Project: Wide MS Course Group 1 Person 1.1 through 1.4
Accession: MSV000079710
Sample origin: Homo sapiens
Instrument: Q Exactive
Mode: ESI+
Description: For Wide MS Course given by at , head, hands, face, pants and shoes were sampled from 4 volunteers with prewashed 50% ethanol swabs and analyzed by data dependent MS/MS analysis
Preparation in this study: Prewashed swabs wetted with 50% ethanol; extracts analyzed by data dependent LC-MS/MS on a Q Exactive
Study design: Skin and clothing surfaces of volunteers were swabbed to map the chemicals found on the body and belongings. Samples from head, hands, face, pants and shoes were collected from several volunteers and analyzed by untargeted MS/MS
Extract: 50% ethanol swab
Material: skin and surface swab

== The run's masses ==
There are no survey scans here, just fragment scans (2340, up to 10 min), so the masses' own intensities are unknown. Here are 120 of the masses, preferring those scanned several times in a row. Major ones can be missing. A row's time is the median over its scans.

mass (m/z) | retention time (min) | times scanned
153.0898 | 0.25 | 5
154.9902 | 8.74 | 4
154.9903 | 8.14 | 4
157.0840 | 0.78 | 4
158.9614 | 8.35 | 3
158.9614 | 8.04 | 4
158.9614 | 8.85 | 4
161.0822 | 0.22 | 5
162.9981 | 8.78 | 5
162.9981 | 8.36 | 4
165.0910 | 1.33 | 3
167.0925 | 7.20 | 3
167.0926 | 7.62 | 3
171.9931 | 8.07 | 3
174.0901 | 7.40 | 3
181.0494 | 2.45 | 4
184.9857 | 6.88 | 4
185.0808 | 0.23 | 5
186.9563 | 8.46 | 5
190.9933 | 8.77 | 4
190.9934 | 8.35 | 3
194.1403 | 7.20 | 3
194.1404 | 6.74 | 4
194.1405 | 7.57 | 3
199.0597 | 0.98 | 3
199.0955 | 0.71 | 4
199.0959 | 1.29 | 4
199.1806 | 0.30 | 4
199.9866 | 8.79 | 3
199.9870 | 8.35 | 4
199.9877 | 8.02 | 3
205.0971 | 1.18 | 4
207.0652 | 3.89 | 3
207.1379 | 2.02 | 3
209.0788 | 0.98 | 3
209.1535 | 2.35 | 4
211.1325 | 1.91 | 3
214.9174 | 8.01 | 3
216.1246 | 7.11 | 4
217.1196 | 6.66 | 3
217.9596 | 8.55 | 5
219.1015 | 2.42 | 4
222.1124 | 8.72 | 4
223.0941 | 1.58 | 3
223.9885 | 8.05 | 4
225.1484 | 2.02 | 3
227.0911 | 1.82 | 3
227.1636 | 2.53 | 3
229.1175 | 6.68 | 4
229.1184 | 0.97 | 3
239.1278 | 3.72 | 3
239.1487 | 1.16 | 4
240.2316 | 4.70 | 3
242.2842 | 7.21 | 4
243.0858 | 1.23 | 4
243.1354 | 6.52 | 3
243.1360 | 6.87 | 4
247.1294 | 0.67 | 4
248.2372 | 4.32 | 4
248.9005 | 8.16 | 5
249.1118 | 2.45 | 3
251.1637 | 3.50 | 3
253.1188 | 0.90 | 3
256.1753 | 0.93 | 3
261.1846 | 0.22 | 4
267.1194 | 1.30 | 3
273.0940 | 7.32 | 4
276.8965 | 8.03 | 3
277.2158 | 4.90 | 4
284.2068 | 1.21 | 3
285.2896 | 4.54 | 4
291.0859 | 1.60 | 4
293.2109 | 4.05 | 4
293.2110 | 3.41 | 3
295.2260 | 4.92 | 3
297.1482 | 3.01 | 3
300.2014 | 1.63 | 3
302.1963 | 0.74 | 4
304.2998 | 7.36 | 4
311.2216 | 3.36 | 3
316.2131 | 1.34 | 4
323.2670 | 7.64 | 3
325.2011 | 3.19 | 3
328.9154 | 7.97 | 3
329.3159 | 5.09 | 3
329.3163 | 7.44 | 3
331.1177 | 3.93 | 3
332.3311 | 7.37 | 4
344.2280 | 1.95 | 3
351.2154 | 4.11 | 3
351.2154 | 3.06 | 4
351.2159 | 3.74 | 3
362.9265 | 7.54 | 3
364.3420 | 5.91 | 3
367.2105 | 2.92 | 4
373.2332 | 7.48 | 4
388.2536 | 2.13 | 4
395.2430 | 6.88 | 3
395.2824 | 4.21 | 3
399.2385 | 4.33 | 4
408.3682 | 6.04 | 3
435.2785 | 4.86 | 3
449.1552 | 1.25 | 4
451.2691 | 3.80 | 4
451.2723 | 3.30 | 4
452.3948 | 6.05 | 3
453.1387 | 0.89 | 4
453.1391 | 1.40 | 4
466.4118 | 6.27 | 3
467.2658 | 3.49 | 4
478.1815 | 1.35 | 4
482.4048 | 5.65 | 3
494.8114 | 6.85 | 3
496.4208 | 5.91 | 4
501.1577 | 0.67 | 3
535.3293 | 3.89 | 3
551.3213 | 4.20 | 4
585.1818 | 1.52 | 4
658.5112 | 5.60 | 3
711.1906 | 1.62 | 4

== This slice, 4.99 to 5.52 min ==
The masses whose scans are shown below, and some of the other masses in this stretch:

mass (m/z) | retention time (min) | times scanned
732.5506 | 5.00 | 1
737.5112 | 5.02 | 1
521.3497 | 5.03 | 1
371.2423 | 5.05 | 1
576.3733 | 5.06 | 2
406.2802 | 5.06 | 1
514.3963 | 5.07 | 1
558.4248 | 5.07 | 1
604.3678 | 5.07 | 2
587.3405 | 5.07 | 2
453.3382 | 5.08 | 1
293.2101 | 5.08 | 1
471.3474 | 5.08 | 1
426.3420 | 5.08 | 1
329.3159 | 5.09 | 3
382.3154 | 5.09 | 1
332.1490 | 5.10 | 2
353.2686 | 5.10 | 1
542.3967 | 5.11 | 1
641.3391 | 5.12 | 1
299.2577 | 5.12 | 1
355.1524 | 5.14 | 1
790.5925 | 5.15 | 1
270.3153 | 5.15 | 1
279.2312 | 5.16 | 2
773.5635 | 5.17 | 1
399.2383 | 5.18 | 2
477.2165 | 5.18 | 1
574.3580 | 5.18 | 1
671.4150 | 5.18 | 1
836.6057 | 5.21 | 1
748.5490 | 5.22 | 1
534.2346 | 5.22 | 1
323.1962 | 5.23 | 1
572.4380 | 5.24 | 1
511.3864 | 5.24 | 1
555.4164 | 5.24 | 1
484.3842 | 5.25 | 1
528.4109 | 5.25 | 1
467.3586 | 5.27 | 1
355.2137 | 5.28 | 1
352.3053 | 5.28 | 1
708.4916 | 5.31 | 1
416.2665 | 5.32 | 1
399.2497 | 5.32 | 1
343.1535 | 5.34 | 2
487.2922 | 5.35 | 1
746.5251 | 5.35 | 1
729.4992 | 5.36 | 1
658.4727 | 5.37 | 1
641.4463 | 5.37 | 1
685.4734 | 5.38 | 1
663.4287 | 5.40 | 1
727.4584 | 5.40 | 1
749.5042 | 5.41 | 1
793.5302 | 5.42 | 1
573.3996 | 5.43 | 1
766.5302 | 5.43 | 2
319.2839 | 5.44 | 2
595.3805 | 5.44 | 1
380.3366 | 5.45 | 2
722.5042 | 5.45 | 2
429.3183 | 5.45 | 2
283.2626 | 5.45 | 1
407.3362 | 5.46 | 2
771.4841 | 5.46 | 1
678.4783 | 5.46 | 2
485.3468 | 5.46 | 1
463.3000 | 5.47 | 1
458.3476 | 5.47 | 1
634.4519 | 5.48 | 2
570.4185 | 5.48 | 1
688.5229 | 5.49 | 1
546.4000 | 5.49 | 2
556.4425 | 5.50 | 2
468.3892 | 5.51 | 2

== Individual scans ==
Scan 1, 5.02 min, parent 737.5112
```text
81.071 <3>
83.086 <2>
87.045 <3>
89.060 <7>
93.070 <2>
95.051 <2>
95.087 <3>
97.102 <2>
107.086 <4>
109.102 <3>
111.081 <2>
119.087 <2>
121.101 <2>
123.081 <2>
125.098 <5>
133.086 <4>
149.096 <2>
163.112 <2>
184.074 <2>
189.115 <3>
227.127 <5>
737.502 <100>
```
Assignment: Fragments with one fitting formula: 163.112 C11H15O+, 149.096 C10H13O+, 133.086 C6H13O3+, 123.081 C8H11O+, 121.101 C9H13+, 111.081 C7H11O+, 109.102 C8H13+, 107.086 C8H11+, 97.102 C7H13+, 93.070 C7H9+, 89.060 C4H9O2+, 87.045 C4H7O2+, 83.086 C6H11+, 81.071 C6H9+. Possible markers: 133.086 (polyethylene glycol unit), 89.060 (polyethylene glycol unit).

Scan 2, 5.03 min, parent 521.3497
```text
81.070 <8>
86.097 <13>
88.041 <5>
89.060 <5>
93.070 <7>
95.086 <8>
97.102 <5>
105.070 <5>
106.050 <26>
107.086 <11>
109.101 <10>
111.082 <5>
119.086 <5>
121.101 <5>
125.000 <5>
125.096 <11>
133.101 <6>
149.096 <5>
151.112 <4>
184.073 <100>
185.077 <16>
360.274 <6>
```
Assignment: Fragments with one fitting formula: 133.101 C10H13+, 125.096 C8H13O+, 121.101 C9H13+, 119.086 C9H11+, 109.101 C8H13+, 107.086 C8H11+, 106.050 C3H8NO3+, 95.086 C7H11+, 93.070 C7H9+, 86.097 C5H12N+, 81.070 C6H9+.

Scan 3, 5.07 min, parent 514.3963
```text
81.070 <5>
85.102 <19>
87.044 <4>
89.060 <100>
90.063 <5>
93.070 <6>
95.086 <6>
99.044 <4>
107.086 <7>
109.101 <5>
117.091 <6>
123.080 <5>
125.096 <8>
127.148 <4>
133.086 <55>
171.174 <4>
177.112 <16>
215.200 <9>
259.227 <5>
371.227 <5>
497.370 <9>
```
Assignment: Tentatively CCCCCCCCCOCCOCCOCCOCCOCCOCCOCCOCCO (C25H52O9, [M+NH4]+). Confidence 0.61. Class: Organooxygen compounds.
Annotated peaks: 497.370 C25H53O9+ loss of NH3; 371.227 C16H35O9+; 259.227 C15H31O3+; 215.200 C13H27O2+; 177.112 C8H17O4+; 171.174 C11H23O+; 133.086 C6H13O3+; 127.148 C9H19+; 125.096 C8H13O+; 123.080 C8H11O+; 117.091 C6H13O2+; 109.101 C8H13+; 107.086 C8H11+; 99.044 C5H7O2+; 95.086 C7H11+; 93.070 C7H9+; 89.060 C4H9O2+; 87.044 C4H7O2+; 85.102 C6H13+; 81.070 C6H9+
Structure candidates for C25H52O9 [M+NH4]+, most likely first: 0.61 CCCCCCCCCOCCOCCOCCOCCOCCOCCOCCOCCO; 0.39 none of these

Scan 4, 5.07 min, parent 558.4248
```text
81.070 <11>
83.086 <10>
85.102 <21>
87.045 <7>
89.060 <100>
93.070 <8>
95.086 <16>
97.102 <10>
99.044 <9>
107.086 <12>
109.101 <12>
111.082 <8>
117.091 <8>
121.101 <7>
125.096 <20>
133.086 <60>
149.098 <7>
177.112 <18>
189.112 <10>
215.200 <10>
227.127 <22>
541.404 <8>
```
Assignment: Fragments with one fitting formula: 133.086 C6H13O3+, 125.096 C8H13O+, 121.101 C9H13+, 117.091 C6H13O2+, 109.101 C8H13+, 107.086 C8H11+, 99.044 C5H7O2+, 97.102 C7H13+, 95.086 C7H11+, 93.070 C7H9+, 89.060 C4H9O2+, 85.102 C6H13+, 83.086 C6H11+, 81.070 C6H9+. Possible markers: 133.086 (polyethylene glycol unit), 89.060 (polyethylene glycol unit).

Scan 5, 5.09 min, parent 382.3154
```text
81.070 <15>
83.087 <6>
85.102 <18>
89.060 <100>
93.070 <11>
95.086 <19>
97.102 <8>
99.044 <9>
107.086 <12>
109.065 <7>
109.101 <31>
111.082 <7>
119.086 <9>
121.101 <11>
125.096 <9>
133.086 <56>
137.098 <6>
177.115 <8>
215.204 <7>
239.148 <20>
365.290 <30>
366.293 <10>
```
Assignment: [M+NH4]+ of C19H40O6; a weak lead is 3,6,9,12,15-Pentaoxatetracosan-1-ol, CCCCCCCCCOCCOCCOCCOCCOCCO or something close to it. Confidence 0.50. Class: Organooxygen compounds.
Annotated peaks: 365.290 C19H41O6+ loss of NH3; 239.148 C10H23O6+; 133.086 C6H13O3+; 125.096 C8H13O+; 121.101 C9H13+; 119.086 C9H11+; 109.101 C8H13+; 109.065 C7H9O+; 107.086 C8H11+; 99.044 C5H7O2+; 97.102 C7H13+; 95.086 C7H11+; 93.070 C7H9+; 89.060 C4H9O2+; 85.102 C6H13+; 81.070 C6H9+
Structure candidates for C19H40O6 [M+NH4]+, most likely first: 0.32 3,6,9,12,15-Pentaoxatetracosan-1-ol, CCCCCCCCCOCCOCCOCCOCCOCCO; 0.68 none of these

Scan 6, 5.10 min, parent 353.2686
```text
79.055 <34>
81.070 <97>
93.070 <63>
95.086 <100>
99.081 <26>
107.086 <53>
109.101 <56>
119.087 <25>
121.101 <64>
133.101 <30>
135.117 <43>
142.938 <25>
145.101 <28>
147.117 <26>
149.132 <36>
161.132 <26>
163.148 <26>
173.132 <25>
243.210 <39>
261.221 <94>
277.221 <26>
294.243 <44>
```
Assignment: A weak lead: MG 18:3, C21H36O4, [M+H]+. Confidence 0.55.
Annotated peaks: 261.221 C18H29O+ loss of C3H8O3; 243.210 C18H27+; 173.132 C13H17+; 163.148 C12H19+; 161.132 C12H17+; 149.132 C11H17+; 147.117 C11H15+; 145.101 C11H13+; 135.117 C10H15+; 133.101 C10H13+; 121.101 C9H13+; 109.101 C8H13+; 107.086 C8H11+; 99.081 C6H11O+; 95.086 C7H11+; 93.070 C7H9+; 81.070 C6H9+; 79.055 C6H7+

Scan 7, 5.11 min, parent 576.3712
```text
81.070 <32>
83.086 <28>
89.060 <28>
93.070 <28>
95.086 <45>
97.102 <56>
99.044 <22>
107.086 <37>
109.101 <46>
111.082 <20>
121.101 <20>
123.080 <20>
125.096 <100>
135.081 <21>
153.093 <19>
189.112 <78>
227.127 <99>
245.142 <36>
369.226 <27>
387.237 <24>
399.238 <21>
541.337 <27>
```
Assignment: Ion formula probably C29H54NO10+.
Annotated peaks: 541.337 C29H49O9+ loss of H2O + NH3; 399.238 C21H35O7+; 387.237 C20H35O7+; 369.226 C20H33O6+; 227.127 C12H19O4+; 189.112 C9H17O4+; 135.081 C9H11O+; 125.096 C8H13O+; 123.080 C8H11O+; 121.101 C9H13+; 109.101 C8H13+; 107.086 C8H11+; 99.044 C5H7O2+; 97.102 C7H13+; 95.086 C7H11+; 93.070 C7H9+; 89.060 C4H9O2+; 83.086 C6H11+; 81.070 C6H9+

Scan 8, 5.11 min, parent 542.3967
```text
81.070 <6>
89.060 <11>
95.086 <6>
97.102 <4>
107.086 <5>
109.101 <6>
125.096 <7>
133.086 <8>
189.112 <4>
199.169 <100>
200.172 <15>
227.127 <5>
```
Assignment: Fragments with one fitting formula: 133.086 C6H13O3+, 125.096 C8H13O+, 109.101 C8H13+, 95.086 C7H11+, 89.060 C4H9O2+, 81.070 C6H9+.

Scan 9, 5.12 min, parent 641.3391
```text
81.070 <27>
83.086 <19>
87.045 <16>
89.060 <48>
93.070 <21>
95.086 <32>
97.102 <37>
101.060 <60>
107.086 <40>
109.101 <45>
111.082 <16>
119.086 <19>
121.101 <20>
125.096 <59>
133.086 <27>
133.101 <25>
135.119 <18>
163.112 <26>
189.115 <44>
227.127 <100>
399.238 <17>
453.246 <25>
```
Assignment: Fragments with one fitting formula: 163.112 C11H15O+, 133.101 C10H13+, 133.086 C6H13O3+, 125.096 C8H13O+, 121.101 C9H13+, 119.086 C9H11+, 109.101 C8H13+, 107.086 C8H11+, 101.060 C5H9O2+, 97.102 C7H13+, 95.086 C7H11+, 93.070 C7H9+, 89.060 C4H9O2+, 87.045 C4H7O2+, 83.086 C6H11+, 81.070 C6H9+. Possible markers: 133.086 (polyethylene glycol unit), 89.060 (polyethylene glycol unit).

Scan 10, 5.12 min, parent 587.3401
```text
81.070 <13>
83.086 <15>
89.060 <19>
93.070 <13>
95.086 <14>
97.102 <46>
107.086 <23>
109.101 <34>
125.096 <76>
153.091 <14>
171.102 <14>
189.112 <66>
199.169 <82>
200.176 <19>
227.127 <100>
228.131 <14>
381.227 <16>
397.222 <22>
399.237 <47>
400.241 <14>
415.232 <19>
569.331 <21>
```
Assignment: Ion formula probably C30H51O11+.
Annotated peaks: 569.331 C30H49O10+ loss of H2O; 415.232 C21H35O8+; 399.237 C21H35O7+; 397.222 C21H33O7+; 381.227 C21H33O6+; 227.127 C12H19O4+; 199.169 C12H23O2+; 189.112 C9H17O4+; 171.102 C9H15O3+; 153.091 C9H13O2+; 125.096 C8H13O+; 109.101 C8H13+; 107.086 C8H11+; 97.102 C7H13+; 95.086 C7H11+; 93.070 C7H9+; 89.060 C4H9O2+; 83.086 C6H11+; 81.070 C6H9+

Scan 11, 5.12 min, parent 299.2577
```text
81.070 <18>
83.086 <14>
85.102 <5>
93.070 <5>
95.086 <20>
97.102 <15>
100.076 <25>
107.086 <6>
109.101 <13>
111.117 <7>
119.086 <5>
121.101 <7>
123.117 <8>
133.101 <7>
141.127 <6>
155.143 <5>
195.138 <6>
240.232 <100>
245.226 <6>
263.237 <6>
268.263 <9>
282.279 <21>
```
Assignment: Ion C18H35O3+, likely [M+H]+ of C18H34O3; structure open. Much of the strong signal is not assigned to this ion.

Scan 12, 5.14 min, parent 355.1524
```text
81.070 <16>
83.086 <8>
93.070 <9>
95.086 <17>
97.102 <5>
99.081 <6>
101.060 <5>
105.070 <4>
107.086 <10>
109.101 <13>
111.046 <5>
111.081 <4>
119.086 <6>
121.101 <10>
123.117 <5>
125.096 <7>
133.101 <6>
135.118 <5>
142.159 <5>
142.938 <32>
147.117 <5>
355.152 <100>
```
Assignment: Fragments with one fitting formula: 147.117 C11H15+, 142.159 C9H20N+, 133.101 C10H13+, 125.096 C8H13O+, 123.117 C9H15+, 121.101 C9H13+, 119.086 C9H11+, 111.081 C7H11O+, 109.101 C8H13+, 107.086 C8H11+, 105.070 C8H9+, 101.060 C5H9O2+, 99.081 C6H11O+, 97.102 C7H13+, 95.086 C7H11+, 93.070 C7H9+, 83.086 C6H11+, 81.070 C6H9+.

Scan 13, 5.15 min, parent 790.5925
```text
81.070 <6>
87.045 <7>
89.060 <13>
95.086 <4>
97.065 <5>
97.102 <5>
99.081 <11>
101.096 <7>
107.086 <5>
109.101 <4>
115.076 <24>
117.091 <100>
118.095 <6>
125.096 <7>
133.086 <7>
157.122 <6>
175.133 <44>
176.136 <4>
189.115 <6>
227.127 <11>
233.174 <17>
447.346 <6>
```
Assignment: Likely CC(O)COC(C)COC(C)COC(C)COC(C)COC(C)COC(C)COC(C)COC(C)COC(C)COC(C)COC(C)COC(C)CO (C39H80O14, [M+NH4]+). Confidence 0.73.
Annotated peaks: 233.174 C12H25O4+; 227.127 C12H19O4+; 175.133 C9H19O3+; 157.122 C9H17O2+; 133.086 C6H13O3+; 125.096 C8H13O+; 117.091 C6H13O2+; 115.076 C6H11O2+; 109.101 C8H13+; 107.086 C8H11+; 101.096 C6H13O+; 99.081 C6H11O+; 97.102 C7H13+; 97.065 C6H9O+; 95.086 C7H11+; 89.060 C4H9O2+ (piece *COC(C)CO); 87.045 C4H7O2+; 81.070 C6H9+
Structure candidates for C39H80O14 [M+NH4]+, most likely first: 0.73 CC(O)COC(C)COC(C)COC(C)COC(C)COC(C)COC(C)COC(C)COC(C)COC(C)COC(C)COC(C)COC(C)CO; 0.27 none of these

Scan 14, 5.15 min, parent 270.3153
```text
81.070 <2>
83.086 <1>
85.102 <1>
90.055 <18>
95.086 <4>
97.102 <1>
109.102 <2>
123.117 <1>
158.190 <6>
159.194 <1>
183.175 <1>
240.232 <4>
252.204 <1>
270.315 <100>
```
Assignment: Ion formula C18H40N+; adduct and structure open.

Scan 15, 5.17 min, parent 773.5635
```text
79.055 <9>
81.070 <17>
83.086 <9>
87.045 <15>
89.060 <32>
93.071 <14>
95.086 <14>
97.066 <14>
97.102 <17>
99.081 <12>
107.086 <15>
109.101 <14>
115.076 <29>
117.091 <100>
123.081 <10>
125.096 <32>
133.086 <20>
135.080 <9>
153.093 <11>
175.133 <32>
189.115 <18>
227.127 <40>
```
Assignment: Appears at about the same time as scan 13, and together they fit one molecule, C39H80O14, as [M+NH4]+ there and [M+H]+ here. That would make the ion C39H81O14+.
Annotated peaks: 227.127 C12H19O4+; 175.133 C9H19O3+; 135.080 C9H11O+; 133.086 C6H13O3+; 125.096 C8H13O+; 123.081 C8H11O+; 117.091 C6H13O2+; 115.076 C6H11O2+; 109.101 C8H13+; 107.086 C8H11+; 99.081 C6H11O+; 97.102 C7H13+; 95.086 C7H11+; 89.060 C4H9O2+; 83.086 C6H11+; 81.070 C6H9+; 79.055 C6H7+

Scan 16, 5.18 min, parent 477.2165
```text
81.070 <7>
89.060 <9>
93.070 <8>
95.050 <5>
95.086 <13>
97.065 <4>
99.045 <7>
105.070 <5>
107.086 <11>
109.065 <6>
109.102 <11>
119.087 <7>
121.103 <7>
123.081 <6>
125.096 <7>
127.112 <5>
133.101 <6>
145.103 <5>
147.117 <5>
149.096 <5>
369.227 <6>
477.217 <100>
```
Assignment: Fragments with one fitting formula: 149.096 C10H13O+, 147.117 C11H15+, 133.101 C10H13+, 127.112 C8H15O+, 125.096 C8H13O+, 123.081 C8H11O+, 109.102 C8H13+, 109.065 C7H9O+, 107.086 C8H11+, 105.070 C8H9+, 99.045 C5H7O2+, 97.065 C6H9O+, 95.086 C7H11+, 95.050 C6H7O+, 93.070 C7H9+, 89.060 C4H9O2+, 81.070 C6H9+. Possible markers: 89.060 (polyethylene glycol unit).

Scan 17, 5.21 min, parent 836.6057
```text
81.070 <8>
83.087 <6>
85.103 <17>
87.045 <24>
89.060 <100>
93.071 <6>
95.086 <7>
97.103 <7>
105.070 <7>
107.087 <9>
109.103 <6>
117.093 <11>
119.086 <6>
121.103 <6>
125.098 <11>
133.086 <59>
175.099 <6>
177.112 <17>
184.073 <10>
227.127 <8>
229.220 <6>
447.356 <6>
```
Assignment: Fragments with one fitting formula: 133.086 C6H13O3+, 119.086 C9H11+, 105.070 C8H9+, 95.086 C7H11+, 89.060 C4H9O2+, 87.045 C4H7O2+, 81.070 C6H9+. Possible markers: 133.086 (polyethylene glycol unit), 89.060 (polyethylene glycol unit).

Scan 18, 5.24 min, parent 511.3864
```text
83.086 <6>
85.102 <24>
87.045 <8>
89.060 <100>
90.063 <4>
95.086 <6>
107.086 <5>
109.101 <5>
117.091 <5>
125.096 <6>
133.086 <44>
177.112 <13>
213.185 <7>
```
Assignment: Ion formula probably C26H55O9+. Confidence 0.64.
Annotated peaks: 213.185 C13H25O2+; 177.112 C8H17O4+; 133.086 C6H13O3+; 125.096 C8H13O+; 117.091 C6H13O2+; 109.101 C8H13+; 107.086 C8H11+; 95.086 C7H11+; 89.060 C4H9O2+; 87.045 C4H7O2+; 85.102 C6H13+; 83.086 C6H11+
Structure candidates for C26H54O9 [M+H]+, most likely first: 0.32 CCCCCCCCCCOCCOCCOCCOCCOCCOCCOCCOCCO; 0.03 CC(C)CCCCCCCOCCOCCOCCOCCOCCOCCOCCOCCO; 0.65 none of these

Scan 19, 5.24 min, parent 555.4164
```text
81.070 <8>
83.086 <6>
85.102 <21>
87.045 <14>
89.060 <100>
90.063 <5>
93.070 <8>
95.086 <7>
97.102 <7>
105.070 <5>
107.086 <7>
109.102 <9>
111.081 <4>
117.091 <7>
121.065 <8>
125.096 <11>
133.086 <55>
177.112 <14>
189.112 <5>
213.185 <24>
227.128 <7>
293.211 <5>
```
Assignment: Fragments with one fitting formula: 133.086 C6H13O3+, 125.096 C8H13O+, 121.065 C8H9O+, 117.091 C6H13O2+, 109.102 C8H13+, 107.086 C8H11+, 97.102 C7H13+, 95.086 C7H11+, 93.070 C7H9+, 89.060 C4H9O2+, 87.045 C4H7O2+, 85.102 C6H13+, 83.086 C6H11+, 81.070 C6H9+. Possible markers: 133.086 (polyethylene glycol unit), 89.060 (polyethylene glycol unit).

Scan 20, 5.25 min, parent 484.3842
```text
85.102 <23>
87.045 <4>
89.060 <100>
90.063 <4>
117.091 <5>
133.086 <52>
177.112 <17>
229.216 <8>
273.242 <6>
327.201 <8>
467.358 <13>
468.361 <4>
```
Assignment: [M+NH4]+ of C24H50O8; a weak lead is CCCCCCCCCCOCCOCCOCCOCCOCCOCCOCCO or something close to it. Confidence 0.66. Class: Organooxygen compounds.
Annotated peaks: 467.358 C24H51O8+ loss of NH3; 327.201 C14H31O8+; 229.216 C14H29O2+; 177.112 C8H17O4+; 133.086 C6H13O3+; 117.091 C6H13O2+; 89.060 C4H9O2+; 87.045 C4H7O2+; 85.102 C6H13+

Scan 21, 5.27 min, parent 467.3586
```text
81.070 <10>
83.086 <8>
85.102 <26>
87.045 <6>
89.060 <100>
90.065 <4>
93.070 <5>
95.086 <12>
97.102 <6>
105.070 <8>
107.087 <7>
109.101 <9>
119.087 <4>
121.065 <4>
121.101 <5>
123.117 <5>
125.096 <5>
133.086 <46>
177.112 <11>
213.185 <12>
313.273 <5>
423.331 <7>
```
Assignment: Comes out with scan 20, and together they fit one molecule, C24H50O8, as [M+NH4]+ there and [M+H]+ here. Going by this scan only: Formula candidates: C24H51O8+ 0.38. Fragments with one fitting formula: 133.086 C6H13O3+, 125.096 C8H13O+, 123.117 C9H15+, 109.101 C8H13+, 105.070 C8H9+, 97.102 C7H13+, 95.086 C7H11+, 93.070 C7H9+, 89.060 C4H9O2+, 87.045 C4H7O2+, 85.102 C6H13+, 83.086 C6H11+, 81.070 C6H9+. Possible markers: 133.086 (polyethylene glycol unit), 89.060 (polyethylene glycol unit).

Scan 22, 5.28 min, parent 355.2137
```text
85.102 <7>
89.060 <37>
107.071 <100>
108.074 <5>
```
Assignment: Likely 2-(2-dodecoxyethoxy)ethyl hydrogen sulfate, CCCCCCCCCCCCOCCOCCOS(=O)(=O)O or a close isomer (C16H34O6S, [M+H]+). Confidence 0.73. Class: Organic sulfuric acids and derivatives.
Annotated peaks: 107.071 C4H11O3+; 89.060 C4H9O2+; 85.102 C6H13+

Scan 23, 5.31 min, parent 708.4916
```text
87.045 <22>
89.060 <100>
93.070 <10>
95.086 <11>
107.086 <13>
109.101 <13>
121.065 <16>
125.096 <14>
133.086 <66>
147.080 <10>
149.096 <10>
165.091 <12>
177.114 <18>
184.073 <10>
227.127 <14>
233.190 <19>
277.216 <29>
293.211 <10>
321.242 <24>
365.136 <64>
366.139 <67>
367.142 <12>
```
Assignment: Ion formula probably C36H70NO12+. This scan alone may not settle the call. Confidence 0.90.
Annotated peaks: 366.139 C14H24NO10+; 321.242 C20H33O3+; 293.211 C18H29O3+; 277.216 C18H29O2+; 233.190 C16H25O+; 227.127 C12H19O4+; 177.114 C11H15NO+•; 165.091 C10H13O2+; 149.096 C10H13O+; 147.080 C10H11O+; 133.086 C6H13O3+; 125.096 C8H13O+; 121.065 C8H9O+; 109.101 C8H13+; 107.086 C8H11+; 95.086 C7H11+; 93.070 C7H9+; 89.060 C4H9O2+; 87.045 C4H7O2+

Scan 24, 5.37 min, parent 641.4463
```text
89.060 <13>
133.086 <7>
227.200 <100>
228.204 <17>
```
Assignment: Likely CCCCCCCCCCCC(=O)OCCOCCOCCOCCOCCOCCOCCOCCOCCOCCO or a close isomer (C32H64O12, [M+H]+). Confidence 0.78. Class: Fatty Acyls.
Annotated peaks: 227.200 C14H27O2+; 133.086 C6H13O3+; 89.060 C4H9O2+

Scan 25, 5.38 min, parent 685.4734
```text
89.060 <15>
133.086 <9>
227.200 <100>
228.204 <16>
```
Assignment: Likely CCCCCCCCCCCC(=O)OCCOCCOCCOCCOCCOCCOCCOCCOCCOCCOCCO or a close isomer (C34H68O13, [M+H]+). Confidence 0.74.
Annotated peaks: 227.200 C14H27O2+; 133.086 C6H13O3+; 89.060 C4H9O2+

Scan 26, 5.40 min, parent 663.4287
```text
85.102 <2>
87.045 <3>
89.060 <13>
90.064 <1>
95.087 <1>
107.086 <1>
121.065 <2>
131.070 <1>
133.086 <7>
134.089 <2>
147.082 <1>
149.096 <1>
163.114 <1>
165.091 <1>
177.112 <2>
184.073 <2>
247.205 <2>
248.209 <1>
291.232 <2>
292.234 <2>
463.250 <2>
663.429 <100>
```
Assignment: Elutes with scan 24, and the two masses fit one molecule, C32H64O12, as [M+H]+ there and [M+Na]+ here. Likely CCCCCCCCCCCC(=O)OCCOCCOCCOCCOCCOCCOCCOCCOCCOCCO or a close isomer (C32H64O12, [M+Na]+). Confidence 0.73. Class: Fatty Acyls. Another ion of the same compound would help confirm this.
Annotated peaks: 663.429 C32H64NaO12+ precursor; 463.250 C20H40NaO10+; 291.232 C19H31O2+; 247.205 C17H27O+; 177.112 C8H17O4+; 165.091 C10H13O2+; 149.096 C10H13O+; 133.086 C6H13O3+; 131.070 C6H11O3+; 121.065 C8H9O+; 107.086 C8H11+; 89.060 C4H9O2+; 87.045 C4H7O2+; 85.102 C6H13+

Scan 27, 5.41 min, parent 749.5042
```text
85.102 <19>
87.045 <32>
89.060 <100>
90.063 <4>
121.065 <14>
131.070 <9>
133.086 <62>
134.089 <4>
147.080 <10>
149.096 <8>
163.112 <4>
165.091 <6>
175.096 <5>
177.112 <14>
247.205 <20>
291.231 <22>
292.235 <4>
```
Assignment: [M+H]+ of C39H72O13; a weak lead is CCCCCCCCCc1ccc(OCCOCCOCCOCCOCCOCCOCCOCCOCCOCCOCCOCCO)cc1 or something close to it. Confidence 0.52. Class: Phenol ethers.
Annotated peaks: 291.231 C19H31O2+; 247.205 C17H27O+; 177.112 C8H17O4+; 175.096 C8H15O4+; 165.091 C10H13O2+; 163.112 C11H15O+; 149.096 C10H13O+; 147.080 C10H11O+; 133.086 C6H13O3+; 131.070 C6H11O3+; 121.065 C8H9O+; 89.060 C4H9O2+; 87.045 C4H7O2+; 85.102 C6H13+
Structure candidates for C39H72O13 [M+H]+, most likely first: 0.38 CCCCCCCCCc1ccc(OCCOCCOCCOCCOCCOCCOCCOCCOCCOCCOCCOCCO)cc1; 0.62 none of these

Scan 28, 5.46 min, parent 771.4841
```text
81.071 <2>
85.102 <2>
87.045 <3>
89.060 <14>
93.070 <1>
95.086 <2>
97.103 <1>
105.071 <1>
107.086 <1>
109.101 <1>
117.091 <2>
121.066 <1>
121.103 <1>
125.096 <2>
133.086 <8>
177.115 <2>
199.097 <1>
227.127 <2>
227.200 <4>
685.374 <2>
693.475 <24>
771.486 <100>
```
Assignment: Appears at about the same time as scan 27, and together they fit one molecule, C39H72O13, as [M+H]+ there and [M+Na]+ here. So this ion is probably C39H72NaO13+.
Annotated peaks: 771.486 C39H72NaO13+ precursor; 227.200 C14H27O2+; 227.127 C12H19O4+; 199.097 C10H15O4+; 133.086 C6H13O3+; 125.096 C8H13O+; 117.091 C6H13O2+; 109.101 C8H13+; 107.086 C8H11+; 95.086 C7H11+; 93.070 C7H9+; 89.060 C4H9O2+; 87.045 C4H7O2+; 85.102 C6H13+

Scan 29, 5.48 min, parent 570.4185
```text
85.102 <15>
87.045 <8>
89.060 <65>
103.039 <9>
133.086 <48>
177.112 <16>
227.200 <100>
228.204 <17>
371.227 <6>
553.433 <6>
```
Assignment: [M+NH4]+ of C28H56O10; a weak lead is CCCCCCCCCCCC(=O)OCCOCCOCCOCCOCCOCCOCCOCCO or something close to it. This scan alone may not settle the call. Confidence 0.57.
Annotated peaks: 371.227 C16H35O9+; 227.200 C14H27O2+; 177.112 C8H17O4+; 133.086 C6H13O3+; 103.039 C4H7O3+; 89.060 C4H9O2+; 87.045 C4H7O2+; 85.102 C6H13+

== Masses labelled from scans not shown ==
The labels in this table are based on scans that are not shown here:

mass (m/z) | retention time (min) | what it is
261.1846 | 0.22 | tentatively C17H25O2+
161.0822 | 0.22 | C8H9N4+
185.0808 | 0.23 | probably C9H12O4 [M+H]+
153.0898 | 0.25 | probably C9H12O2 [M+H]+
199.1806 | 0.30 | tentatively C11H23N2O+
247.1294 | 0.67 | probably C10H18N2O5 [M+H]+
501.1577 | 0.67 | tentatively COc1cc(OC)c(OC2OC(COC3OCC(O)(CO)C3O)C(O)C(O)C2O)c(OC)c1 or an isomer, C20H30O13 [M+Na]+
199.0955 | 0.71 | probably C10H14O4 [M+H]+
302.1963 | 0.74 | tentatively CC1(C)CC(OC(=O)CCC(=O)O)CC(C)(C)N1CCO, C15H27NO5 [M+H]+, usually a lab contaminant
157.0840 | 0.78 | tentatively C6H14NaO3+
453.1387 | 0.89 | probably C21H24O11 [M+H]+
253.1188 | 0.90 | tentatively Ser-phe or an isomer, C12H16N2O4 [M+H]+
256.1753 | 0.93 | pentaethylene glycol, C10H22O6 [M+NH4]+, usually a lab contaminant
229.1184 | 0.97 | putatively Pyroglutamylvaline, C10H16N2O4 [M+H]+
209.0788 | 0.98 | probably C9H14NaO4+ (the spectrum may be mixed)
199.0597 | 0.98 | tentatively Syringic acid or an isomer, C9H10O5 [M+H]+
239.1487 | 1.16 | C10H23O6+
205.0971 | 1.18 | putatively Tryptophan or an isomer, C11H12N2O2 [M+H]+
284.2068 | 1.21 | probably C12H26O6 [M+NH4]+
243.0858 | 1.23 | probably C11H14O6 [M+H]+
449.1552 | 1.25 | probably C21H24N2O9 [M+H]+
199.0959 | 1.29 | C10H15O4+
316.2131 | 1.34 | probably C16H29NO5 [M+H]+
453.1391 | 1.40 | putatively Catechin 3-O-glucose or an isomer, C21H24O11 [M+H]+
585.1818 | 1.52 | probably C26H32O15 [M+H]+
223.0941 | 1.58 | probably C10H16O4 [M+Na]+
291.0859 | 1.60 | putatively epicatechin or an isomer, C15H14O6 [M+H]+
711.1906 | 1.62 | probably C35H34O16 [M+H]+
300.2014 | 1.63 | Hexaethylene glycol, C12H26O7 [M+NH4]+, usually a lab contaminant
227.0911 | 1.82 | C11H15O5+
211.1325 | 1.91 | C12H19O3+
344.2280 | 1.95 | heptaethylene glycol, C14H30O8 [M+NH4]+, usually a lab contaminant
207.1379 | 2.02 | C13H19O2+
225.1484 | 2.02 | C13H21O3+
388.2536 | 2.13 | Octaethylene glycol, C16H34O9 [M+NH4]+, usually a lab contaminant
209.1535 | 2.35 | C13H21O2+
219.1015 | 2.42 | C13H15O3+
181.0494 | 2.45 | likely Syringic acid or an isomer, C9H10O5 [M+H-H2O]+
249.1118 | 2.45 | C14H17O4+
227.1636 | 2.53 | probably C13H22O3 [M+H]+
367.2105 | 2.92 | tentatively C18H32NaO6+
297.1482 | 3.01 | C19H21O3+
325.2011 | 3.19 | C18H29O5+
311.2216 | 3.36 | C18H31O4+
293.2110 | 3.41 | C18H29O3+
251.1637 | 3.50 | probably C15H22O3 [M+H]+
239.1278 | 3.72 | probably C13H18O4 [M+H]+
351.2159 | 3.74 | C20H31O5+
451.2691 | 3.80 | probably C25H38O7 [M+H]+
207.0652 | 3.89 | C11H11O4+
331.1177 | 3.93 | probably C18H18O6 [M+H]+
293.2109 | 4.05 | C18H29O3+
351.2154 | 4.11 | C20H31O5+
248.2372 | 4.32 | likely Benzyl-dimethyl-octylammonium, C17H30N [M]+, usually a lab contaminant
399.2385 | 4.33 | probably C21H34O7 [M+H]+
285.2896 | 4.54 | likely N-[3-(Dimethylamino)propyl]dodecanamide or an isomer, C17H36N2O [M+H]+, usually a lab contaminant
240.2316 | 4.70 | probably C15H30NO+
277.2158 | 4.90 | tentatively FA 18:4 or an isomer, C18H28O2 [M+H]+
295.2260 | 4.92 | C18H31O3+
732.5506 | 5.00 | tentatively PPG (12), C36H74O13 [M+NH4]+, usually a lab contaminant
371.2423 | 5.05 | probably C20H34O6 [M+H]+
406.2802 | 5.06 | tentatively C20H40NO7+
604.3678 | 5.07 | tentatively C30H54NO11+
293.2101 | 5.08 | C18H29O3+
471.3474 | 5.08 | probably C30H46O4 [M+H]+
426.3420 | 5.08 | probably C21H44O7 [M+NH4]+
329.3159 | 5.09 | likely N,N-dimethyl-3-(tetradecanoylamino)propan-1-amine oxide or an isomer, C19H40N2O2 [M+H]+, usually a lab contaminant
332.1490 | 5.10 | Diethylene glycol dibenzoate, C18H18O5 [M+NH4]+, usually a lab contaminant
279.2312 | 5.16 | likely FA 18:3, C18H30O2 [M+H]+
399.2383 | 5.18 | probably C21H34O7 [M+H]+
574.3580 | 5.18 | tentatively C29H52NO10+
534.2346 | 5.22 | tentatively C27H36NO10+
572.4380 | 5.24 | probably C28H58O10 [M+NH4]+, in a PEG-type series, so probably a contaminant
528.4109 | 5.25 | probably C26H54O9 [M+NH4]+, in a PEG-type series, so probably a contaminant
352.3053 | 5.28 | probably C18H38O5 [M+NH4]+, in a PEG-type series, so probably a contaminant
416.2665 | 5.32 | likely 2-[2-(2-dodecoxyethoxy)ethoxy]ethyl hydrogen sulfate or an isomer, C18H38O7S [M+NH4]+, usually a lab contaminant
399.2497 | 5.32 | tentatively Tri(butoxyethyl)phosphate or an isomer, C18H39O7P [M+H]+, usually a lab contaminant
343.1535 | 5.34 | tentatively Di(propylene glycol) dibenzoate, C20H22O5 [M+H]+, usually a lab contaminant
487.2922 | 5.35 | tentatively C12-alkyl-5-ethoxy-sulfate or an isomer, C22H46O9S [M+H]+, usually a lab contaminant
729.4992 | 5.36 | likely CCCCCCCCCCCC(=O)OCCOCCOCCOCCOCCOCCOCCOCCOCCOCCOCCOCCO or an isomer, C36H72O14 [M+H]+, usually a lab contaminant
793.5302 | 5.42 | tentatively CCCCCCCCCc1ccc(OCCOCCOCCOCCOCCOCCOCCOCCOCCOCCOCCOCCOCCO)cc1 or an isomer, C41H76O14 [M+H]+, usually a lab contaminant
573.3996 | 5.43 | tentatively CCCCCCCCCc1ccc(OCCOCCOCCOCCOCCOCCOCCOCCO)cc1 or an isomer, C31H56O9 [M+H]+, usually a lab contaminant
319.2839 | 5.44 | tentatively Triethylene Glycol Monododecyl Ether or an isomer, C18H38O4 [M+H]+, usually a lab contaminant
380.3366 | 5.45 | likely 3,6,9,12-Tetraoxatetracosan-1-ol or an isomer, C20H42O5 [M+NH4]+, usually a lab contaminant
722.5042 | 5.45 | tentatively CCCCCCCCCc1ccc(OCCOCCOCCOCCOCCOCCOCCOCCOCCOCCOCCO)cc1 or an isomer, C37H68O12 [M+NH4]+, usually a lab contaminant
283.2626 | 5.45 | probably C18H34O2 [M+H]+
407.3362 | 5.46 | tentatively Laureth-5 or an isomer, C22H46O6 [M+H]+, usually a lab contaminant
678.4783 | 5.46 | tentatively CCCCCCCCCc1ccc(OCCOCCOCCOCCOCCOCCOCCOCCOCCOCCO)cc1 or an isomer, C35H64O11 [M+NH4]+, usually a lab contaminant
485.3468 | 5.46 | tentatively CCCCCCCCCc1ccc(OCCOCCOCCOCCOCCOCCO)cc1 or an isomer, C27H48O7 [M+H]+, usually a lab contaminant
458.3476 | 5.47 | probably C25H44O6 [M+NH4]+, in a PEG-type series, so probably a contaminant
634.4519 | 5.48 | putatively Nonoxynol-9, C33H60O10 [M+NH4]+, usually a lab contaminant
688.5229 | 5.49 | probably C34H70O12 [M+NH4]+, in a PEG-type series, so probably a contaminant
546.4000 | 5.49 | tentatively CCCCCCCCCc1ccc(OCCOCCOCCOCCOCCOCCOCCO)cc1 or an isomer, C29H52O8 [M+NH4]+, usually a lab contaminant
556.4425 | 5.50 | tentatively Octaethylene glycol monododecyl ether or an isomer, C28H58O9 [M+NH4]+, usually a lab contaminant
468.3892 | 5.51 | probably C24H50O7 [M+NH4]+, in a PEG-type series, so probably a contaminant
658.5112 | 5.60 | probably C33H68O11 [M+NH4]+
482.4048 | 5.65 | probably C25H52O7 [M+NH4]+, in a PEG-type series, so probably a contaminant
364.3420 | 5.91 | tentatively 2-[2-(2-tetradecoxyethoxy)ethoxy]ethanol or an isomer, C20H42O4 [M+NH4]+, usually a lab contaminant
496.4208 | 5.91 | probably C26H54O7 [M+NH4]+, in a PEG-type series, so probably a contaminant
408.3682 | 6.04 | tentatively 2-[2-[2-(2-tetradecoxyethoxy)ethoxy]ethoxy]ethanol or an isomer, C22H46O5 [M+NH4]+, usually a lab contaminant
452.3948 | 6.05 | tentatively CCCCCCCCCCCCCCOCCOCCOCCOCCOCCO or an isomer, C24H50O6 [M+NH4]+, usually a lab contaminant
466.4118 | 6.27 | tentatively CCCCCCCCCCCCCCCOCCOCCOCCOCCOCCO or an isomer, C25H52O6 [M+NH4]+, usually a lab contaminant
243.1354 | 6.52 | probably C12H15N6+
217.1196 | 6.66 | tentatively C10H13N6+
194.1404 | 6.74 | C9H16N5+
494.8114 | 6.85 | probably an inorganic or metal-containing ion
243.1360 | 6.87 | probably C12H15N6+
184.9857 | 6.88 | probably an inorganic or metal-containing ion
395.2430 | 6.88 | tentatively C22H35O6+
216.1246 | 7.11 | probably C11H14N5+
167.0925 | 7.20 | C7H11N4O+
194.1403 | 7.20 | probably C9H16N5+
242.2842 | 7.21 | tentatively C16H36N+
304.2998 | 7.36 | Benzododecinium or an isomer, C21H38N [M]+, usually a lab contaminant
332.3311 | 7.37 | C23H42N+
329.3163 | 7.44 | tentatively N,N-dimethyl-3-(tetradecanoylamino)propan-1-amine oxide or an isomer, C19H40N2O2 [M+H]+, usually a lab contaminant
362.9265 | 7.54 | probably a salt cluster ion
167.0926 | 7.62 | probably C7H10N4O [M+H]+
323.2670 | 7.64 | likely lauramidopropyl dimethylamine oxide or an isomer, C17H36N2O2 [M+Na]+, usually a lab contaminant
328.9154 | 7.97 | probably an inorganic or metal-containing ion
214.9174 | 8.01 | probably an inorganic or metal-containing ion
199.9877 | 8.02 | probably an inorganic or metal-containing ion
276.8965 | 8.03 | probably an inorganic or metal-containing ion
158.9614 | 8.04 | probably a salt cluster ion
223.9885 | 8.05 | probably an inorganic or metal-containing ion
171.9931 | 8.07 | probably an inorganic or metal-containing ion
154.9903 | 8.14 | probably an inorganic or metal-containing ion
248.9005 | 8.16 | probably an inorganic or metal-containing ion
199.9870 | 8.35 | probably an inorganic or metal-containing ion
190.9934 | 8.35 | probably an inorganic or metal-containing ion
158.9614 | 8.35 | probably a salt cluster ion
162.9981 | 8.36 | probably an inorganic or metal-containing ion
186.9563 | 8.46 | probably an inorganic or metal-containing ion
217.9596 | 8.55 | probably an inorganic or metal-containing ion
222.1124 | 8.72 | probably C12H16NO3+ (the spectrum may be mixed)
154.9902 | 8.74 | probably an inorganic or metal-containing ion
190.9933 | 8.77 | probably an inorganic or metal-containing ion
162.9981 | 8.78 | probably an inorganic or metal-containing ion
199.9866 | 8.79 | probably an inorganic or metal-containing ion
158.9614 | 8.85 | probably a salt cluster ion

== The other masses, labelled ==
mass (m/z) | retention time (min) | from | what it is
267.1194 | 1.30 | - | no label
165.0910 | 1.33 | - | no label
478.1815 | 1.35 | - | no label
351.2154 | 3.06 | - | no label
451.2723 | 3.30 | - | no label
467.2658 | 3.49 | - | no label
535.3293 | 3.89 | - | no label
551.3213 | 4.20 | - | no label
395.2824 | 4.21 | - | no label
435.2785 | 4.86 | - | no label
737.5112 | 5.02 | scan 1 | no label
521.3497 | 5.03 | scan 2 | no label
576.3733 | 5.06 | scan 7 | tentatively C29H54NO10+
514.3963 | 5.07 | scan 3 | tentatively CCCCCCCCCOCCOCCOCCOCCOCCOCCOCCOCCO, C25H52O9 [M+NH4]+, usually a lab contaminant
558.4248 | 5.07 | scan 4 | no label
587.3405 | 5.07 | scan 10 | tentatively C30H51O11+
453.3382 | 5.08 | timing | probably [M+H-H2O]+ of the molecule that gives 471.3474 (C30H46O4)
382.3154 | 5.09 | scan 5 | tentatively 3,6,9,12,15-Pentaoxatetracosan-1-ol or an isomer, C19H40O6 [M+NH4]+, usually a lab contaminant
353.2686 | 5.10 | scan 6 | tentatively MG 18:3, C21H36O4 [M+H]+
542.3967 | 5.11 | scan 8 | no label
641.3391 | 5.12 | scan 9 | no label
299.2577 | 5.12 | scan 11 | probably C18H34O3 [M+H]+ (the spectrum may be mixed)
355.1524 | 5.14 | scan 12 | no label
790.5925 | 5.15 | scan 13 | likely CC(O)COC(C)COC(C)COC(C)COC(C)COC(C)COC(C)COC(C)COC(C)COC(C)COC(C)COC(C)COC(C)CO, C39H80O14 [M+NH4]+, usually a lab contaminant
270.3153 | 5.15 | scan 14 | probably C18H40N+
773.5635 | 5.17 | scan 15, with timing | probably [M+H]+ of the molecule that gives 790.5925 (C39H80O14), usually a lab contaminant
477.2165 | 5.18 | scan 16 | no label
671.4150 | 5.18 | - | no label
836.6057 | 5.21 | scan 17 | no label
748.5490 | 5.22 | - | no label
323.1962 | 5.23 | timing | probably [M+2Na-H]+ of the molecule that gives 279.2312 (likely FA 18:3)
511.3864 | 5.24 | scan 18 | tentatively C26H55O9+
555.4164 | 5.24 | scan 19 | no label
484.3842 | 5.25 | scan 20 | tentatively CCCCCCCCCCOCCOCCOCCOCCOCCOCCOCCO or an isomer, C24H50O8 [M+NH4]+, usually a lab contaminant
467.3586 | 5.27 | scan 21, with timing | probably [M+H]+ of the molecule that gives 484.3842 (tentatively CCCCCCCCCCOCCOCCOCCOCCOCCOCCOCCO or an isomer), usually a lab contaminant
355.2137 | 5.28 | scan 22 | likely 2-(2-dodecoxyethoxy)ethyl hydrogen sulfate or an isomer, C16H34O6S [M+H]+, usually a lab contaminant
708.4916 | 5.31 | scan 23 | tentatively C36H70NO12+
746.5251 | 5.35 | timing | probably [M+NH4]+ of the molecule that gives 729.4992 (C36H72O14), usually a lab contaminant
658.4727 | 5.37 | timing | probably [M+NH4]+ of the molecule that gives 641.4463 (C32H64O12), usually a lab contaminant
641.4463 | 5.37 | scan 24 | likely CCCCCCCCCCCC(=O)OCCOCCOCCOCCOCCOCCOCCOCCOCCOCCO or an isomer, C32H64O12 [M+H]+, usually a lab contaminant
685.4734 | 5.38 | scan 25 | likely CCCCCCCCCCCC(=O)OCCOCCOCCOCCOCCOCCOCCOCCOCCOCCOCCO or an isomer, C34H68O13 [M+H]+, usually a lab contaminant
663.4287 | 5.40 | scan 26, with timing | probably [M+Na]+ of the molecule that gives 641.4463 (C32H64O12), usually a lab contaminant
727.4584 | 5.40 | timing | probably [M+Na]+ of the molecule that gives 722.5042 (C37H68O12), usually a lab contaminant
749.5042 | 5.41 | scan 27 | tentatively CCCCCCCCCc1ccc(OCCOCCOCCOCCOCCOCCOCCOCCOCCOCCOCCOCCO)cc1 or an isomer, C39H72O13 [M+H]+, usually a lab contaminant
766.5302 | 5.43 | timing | probably [M+NH4]+ of the molecule that gives 749.5042 (C39H72O13), usually a lab contaminant
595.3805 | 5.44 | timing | probably [M+Na]+ of the molecule that gives 573.3996 (tentatively CCCCCCCCCc1ccc(OCCOCCOCCOCCOCCOCCOCCOCCO)cc1 or an isomer), usually a lab contaminant
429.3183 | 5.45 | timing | probably [M+Na]+ of the molecule that gives 407.3362 (tentatively Laureth-5 or an isomer), usually a lab contaminant
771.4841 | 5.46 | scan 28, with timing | probably [M+Na]+ of the molecule that gives 749.5042 (C39H72O13), usually a lab contaminant
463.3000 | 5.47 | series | likely a PEG-type polymer or detergent, one of a series with steps of C2H4O
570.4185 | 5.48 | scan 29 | tentatively CCCCCCCCCCCC(=O)OCCOCCOCCOCCOCCOCCOCCOCCO or an isomer, C28H56O10 [M+NH4]+, usually a lab contaminant
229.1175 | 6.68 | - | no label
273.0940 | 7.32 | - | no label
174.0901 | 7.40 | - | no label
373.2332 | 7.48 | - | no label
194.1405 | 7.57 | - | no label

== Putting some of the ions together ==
- At 5.08 min, 2 masses probably come from one molecule, C30H46O4: 471.3474 [M+H]+ and 453.3382 [M+H-H2O]+.
- At 5.15 min, 2 masses probably come from one molecule, likely CC(O)COC(C)COC(C)COC(C)COC(C)COC(C)COC(C)COC(C)COC(C)COC(C)COC(C)COC(C)COC(C)CO (C39H80O14), usually a lab contaminant: 790.5925 [M+NH4]+ and 773.5635 [M+H]+.
- At 5.16 min, 2 masses probably come from one molecule, likely FA 18:3 (C18H30O2): 279.2312 [M+H]+ and 323.1962 [M+2Na-H]+.
- At 5.25 min, 2 masses probably come from one molecule, tentatively CCCCCCCCCCOCCOCCOCCOCCOCCOCCOCCO or an isomer (C24H50O8), usually a lab contaminant: 484.3842 [M+NH4]+ and 467.3586 [M+H]+.
- At 5.36 min, 2 masses probably come from one molecule, likely CCCCCCCCCCCC(=O)OCCOCCOCCOCCOCCOCCOCCOCCOCCOCCOCCOCCO or an isomer (C36H72O14), usually a lab contaminant: 729.4992 [M+H]+ and 746.5251 [M+NH4]+.
- At 5.37 min, 3 masses probably come from one molecule, likely CCCCCCCCCCCC(=O)OCCOCCOCCOCCOCCOCCOCCOCCOCCOCCO or an isomer (C32H64O12), usually a lab contaminant: 641.4463 [M+H]+, 663.4287 [M+Na]+ and 658.4727 [M+NH4]+.
- At 5.41 min, 3 masses probably come from one molecule, tentatively CCCCCCCCCc1ccc(OCCOCCOCCOCCOCCOCCOCCOCCOCCOCCOCCOCCO)cc1 or an isomer (C39H72O13), usually a lab contaminant: 749.5042 [M+H]+, 771.4841 [M+Na]+ and 766.5302 [M+NH4]+.
- At 5.43 min, 2 masses probably come from one molecule, tentatively CCCCCCCCCc1ccc(OCCOCCOCCOCCOCCOCCOCCOCCO)cc1 or an isomer (C31H56O9), usually a lab contaminant: 573.3996 [M+H]+ and 595.3805 [M+Na]+.
- At 5.45 min, 2 masses probably come from one molecule, tentatively CCCCCCCCCc1ccc(OCCOCCOCCOCCOCCOCCOCCOCCOCCOCCOCCO)cc1 or an isomer (C37H68O12), usually a lab contaminant: 722.5042 [M+NH4]+ and 727.4584 [M+Na]+.
- At 5.46 min, 2 masses probably come from one molecule, tentatively Laureth-5 or an isomer (C22H46O6), usually a lab contaminant: 407.3362 [M+H]+ and 429.3183 [M+Na]+.